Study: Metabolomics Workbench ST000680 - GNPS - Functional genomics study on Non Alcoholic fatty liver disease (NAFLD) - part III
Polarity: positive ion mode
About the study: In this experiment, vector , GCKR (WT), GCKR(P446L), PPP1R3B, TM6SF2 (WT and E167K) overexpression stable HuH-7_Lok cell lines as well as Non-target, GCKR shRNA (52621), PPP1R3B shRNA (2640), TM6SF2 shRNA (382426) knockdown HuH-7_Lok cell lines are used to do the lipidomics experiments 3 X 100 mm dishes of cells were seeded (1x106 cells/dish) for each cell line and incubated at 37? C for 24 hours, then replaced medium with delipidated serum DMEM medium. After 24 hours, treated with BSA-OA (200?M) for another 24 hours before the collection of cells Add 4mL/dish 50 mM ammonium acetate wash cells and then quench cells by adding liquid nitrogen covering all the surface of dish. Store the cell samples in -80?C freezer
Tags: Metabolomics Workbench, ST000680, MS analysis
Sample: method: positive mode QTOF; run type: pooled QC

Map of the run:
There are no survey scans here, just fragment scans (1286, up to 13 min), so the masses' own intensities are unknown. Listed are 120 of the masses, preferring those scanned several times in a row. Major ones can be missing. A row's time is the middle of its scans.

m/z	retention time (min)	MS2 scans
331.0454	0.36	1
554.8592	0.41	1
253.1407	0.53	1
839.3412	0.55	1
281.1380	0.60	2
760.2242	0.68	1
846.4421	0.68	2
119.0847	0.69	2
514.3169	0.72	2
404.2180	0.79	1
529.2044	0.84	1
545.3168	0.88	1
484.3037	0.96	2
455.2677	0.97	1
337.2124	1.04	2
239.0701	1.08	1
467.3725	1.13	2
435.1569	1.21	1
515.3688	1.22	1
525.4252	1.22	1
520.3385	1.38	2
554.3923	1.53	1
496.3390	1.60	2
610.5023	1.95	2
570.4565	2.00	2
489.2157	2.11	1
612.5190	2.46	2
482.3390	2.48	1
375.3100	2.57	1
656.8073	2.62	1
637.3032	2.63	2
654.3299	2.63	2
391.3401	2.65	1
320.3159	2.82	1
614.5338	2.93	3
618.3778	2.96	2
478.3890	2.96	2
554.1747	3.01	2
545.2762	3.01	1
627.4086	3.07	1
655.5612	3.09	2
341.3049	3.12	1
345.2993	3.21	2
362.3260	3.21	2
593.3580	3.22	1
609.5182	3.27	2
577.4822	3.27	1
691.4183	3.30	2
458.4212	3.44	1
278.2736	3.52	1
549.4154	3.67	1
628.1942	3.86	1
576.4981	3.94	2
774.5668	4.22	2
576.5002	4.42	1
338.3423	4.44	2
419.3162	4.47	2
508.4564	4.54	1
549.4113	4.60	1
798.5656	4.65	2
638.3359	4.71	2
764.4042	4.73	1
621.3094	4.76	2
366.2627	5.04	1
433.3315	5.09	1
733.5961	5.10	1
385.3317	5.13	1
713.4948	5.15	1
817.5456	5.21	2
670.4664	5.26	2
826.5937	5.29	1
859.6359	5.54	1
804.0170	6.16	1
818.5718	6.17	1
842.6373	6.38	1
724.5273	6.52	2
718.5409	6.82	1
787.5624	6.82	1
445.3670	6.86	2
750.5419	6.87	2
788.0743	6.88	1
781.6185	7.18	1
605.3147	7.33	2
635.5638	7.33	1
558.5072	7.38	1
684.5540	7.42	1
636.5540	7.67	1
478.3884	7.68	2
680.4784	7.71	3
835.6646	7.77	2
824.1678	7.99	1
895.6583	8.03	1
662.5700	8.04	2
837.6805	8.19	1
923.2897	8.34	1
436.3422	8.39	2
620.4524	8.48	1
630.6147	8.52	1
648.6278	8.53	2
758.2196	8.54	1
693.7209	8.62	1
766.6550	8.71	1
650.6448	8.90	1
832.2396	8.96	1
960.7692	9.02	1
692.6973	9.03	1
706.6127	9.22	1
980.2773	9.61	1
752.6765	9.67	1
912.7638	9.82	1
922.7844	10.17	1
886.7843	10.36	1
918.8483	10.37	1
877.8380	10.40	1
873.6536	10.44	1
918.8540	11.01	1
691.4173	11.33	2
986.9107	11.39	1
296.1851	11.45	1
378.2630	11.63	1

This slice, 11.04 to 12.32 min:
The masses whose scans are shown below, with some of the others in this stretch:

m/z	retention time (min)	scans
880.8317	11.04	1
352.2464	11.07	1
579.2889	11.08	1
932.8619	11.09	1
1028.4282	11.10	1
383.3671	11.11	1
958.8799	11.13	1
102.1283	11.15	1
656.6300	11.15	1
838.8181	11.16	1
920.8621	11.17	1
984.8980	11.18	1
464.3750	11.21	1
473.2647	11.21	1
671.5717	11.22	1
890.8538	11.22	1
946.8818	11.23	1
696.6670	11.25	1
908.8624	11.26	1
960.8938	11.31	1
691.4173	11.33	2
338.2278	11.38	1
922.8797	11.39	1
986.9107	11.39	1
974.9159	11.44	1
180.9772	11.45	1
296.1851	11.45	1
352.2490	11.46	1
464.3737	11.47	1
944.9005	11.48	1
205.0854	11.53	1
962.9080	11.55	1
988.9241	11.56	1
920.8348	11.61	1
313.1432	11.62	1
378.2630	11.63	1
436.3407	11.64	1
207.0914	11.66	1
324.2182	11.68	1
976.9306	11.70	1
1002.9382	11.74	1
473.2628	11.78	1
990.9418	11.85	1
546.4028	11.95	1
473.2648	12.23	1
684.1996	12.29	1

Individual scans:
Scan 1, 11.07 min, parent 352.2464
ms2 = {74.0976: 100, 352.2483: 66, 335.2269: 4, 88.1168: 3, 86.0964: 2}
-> Ion formula probably C20H34NO4+. A better scan would help confirm this.

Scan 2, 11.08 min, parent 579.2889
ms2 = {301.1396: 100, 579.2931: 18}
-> Ion formula probably C32H44NaO8+. A better scan would help confirm this.
Peak formulas, by exact mass:
301.1396: C16H22NaO4+
579.2931: precursor

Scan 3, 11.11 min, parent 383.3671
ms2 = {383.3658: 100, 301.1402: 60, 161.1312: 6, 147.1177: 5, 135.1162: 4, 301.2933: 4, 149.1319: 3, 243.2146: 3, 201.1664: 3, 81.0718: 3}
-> Ion formula probably C28H47+. A better scan would help confirm this.

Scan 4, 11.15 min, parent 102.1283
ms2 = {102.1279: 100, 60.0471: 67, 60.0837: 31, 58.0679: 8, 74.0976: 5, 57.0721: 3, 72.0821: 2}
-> Ion formula probably C6H16N+.

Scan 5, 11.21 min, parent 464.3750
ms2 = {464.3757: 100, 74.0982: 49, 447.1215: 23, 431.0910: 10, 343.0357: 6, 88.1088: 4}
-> Ion formula probably C28H50NO4+. A better scan would help confirm this.

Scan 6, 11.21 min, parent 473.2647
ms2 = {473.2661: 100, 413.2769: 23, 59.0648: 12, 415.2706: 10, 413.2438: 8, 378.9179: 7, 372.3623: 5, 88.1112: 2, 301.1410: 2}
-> Mass differences fit C2H4O2 to 413.2438. Fragments with one fitting formula: 88.1112 C5H14N+. No confident formula. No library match.

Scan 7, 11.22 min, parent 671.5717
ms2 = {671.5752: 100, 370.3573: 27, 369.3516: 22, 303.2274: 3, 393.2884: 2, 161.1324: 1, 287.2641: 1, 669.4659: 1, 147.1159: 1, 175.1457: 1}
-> A weak lead: CE 18:2, C45H76O2, [M+Na]+.
Peak formulas, by exact mass:
161.1324: C12H17+
369.3516: C27H45+
671.5752: precursor

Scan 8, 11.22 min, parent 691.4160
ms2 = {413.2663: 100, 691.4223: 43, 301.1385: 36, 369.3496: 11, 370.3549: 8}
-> Ion formula probably C40H60NaO8+.

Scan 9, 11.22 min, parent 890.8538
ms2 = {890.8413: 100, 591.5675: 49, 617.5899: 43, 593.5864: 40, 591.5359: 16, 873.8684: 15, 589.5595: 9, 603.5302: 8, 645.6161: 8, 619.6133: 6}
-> Ion formula C57H112NO5+; adduct and structure open. A better scan would help confirm this.
Peak formulas, by exact mass:
591.5359: C38H71O4+
593.5864: C39H77O3+
617.5899: C41H77O3+
645.6161: C43H81O3+

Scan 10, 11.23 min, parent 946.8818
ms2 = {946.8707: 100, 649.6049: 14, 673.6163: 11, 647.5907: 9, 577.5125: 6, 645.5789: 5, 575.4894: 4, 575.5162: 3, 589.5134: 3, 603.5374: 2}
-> Ion formula C60H116NO6+; adduct and structure open. A better scan would help confirm this.

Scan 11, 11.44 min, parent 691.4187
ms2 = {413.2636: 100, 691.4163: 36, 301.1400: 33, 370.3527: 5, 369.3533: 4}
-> Ion formula probably C40H60NaO8+. A better scan would help confirm this.

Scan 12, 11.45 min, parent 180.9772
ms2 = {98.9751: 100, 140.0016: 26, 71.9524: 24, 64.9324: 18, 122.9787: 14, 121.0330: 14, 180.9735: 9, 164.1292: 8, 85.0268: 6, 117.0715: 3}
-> Reads as inorganic or metal-containing ion. A better scan would help confirm this.

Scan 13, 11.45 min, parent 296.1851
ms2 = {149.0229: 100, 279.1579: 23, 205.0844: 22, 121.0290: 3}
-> Likely Dibutyl phthalate, CCCCOC(=O)c1ccccc1C(=O)OCCCC or a close isomer (C16H22O4, [M+NH4]+). Likely class: Benzene and substituted derivatives.
Chance of each structure for C16H22O4 [M+NH4]+:
Dibutyl phthalate, CCCCOC(=O)c1ccccc1C(=O)OCCCC 0.45
Diisobutyl phthalate, CC(C)COC(=O)c1ccccc1C(=O)OCC(C)C 0.03
other 0.52
Peak formulas, by exact mass:
149.0229: C8H5O3+
279.1579: C16H23O4+ (NH3 lost)

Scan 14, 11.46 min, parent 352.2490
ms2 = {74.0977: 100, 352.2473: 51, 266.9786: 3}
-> Ion formula C20H34NO4+; adduct and structure open. A better scan would help confirm this.

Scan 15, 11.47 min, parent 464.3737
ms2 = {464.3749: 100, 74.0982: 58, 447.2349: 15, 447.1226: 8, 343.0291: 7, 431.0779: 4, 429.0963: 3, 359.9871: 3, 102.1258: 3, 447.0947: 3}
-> Ion formula probably C28H50NO4+. A better scan would help confirm this.

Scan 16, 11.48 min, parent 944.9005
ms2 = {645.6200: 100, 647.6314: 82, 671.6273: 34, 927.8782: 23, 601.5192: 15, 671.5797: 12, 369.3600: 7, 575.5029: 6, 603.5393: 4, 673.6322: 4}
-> Ion formula probably C61H118NO5+.
Peak formulas, by exact mass:
575.5029: C37H67O4+
645.6200: C43H81O3+
647.6314: C43H83O3+
927.8782: C61H115O5+ (NH3 lost)

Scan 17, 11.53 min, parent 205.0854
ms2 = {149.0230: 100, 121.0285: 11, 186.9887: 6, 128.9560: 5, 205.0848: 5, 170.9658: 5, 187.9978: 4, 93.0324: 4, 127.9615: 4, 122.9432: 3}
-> Likely Monobutyl phthalate, CCCCOC(=O)c1ccccc1C(=O)O or a close isomer (C12H14O4, [M+H-H2O]+).
Chance of each structure for C12H14O4 [M+H-H2O]+:
Monobutyl phthalate, CCCCOC(=O)c1ccccc1C(=O)O 0.39
other 0.61
Peak formulas, by exact mass:
121.0285: C7H5O2+ (C5H8O lost)
149.0230: C8H5O3+ (C4H8 lost)
205.0848: precursor

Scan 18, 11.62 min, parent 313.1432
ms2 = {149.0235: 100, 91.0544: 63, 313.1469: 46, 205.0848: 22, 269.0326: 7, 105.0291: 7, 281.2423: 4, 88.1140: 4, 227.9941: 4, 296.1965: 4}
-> Ranked ion formulas (unconfirmed): C19H21O4+ 0.78. Top candidate: [M+H]+ of C19H20O4. Assuming C19H21O4+: assigned product ions: 205.0848 C12H13O3+, 149.0235 C8H5O3+, 91.0544 C7H7+. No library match.

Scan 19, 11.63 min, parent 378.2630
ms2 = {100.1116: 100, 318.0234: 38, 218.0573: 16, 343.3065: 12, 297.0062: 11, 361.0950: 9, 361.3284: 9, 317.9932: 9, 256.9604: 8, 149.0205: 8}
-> Ion formula probably C22H36NO4+.
Peak formulas, by exact mass:
100.1116: C6H14N+

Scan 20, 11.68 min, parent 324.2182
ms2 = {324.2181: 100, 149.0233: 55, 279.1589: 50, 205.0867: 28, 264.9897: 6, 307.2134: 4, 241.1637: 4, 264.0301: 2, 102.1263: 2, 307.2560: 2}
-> Ion formula probably C18H30NO4+. A better scan would help confirm this.
Peak formulas, by exact mass:
149.0233: C8H5O3+
279.1589: C16H23O4+ (C2H7N lost)
324.2181: precursor

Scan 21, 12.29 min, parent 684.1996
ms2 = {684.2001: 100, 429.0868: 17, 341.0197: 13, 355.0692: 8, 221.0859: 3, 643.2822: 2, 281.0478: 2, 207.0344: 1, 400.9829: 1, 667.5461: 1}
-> Reads as siloxane background ion.

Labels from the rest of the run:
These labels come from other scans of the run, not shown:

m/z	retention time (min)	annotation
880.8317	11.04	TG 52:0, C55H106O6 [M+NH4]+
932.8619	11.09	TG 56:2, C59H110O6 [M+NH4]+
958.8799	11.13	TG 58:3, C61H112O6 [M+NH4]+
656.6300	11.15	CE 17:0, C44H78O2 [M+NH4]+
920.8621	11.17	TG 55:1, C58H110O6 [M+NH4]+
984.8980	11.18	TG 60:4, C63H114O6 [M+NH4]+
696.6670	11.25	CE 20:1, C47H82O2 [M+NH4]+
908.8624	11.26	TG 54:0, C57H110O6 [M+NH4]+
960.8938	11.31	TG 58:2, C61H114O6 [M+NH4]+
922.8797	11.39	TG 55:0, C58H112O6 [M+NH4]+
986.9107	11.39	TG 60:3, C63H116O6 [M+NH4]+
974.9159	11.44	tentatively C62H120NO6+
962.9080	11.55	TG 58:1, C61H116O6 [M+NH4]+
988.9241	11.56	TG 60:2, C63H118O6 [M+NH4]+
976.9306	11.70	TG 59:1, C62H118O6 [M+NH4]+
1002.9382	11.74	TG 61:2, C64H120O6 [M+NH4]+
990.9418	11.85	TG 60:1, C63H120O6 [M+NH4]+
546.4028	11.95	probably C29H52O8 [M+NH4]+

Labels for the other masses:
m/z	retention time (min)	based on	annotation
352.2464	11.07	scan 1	tentatively C20H34NO4+
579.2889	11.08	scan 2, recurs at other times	tentatively C32H44NaO8+ (perhaps background, or a peak's tail)
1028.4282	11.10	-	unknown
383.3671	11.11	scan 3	tentatively C28H47+
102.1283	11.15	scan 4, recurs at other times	tentatively C6H16N+ (perhaps background, or a peak's tail)
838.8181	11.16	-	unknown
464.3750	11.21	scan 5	tentatively C28H50NO4+
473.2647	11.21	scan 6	unknown
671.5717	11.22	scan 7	tentatively CE 18:2, C45H76O2 [M+Na]+
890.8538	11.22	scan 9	probably C57H112NO5+
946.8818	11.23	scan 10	probably C60H116NO6+
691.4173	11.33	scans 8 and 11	tentatively C40H60NaO8+
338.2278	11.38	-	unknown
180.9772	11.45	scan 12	probably an inorganic or metal-containing ion
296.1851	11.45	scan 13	likely Dibutyl phthalate or an isomer, C16H22O4 [M+NH4]+, usually a lab contaminant
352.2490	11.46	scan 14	probably C20H34NO4+
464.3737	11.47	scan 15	tentatively C28H50NO4+
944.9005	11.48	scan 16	tentatively C61H118NO5+
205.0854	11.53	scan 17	likely Monobutyl phthalate or an isomer, C12H14O4 [M+H-H2O]+, usually a lab contaminant
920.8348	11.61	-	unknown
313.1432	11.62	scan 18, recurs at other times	unknown (perhaps background, or a peak's tail)
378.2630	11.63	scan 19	tentatively C22H36NO4+
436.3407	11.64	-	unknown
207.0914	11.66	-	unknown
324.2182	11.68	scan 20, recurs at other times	tentatively C18H30NO4+ (perhaps background, or a peak's tail)
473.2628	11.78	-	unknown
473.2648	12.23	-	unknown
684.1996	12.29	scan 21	probably a siloxane background ion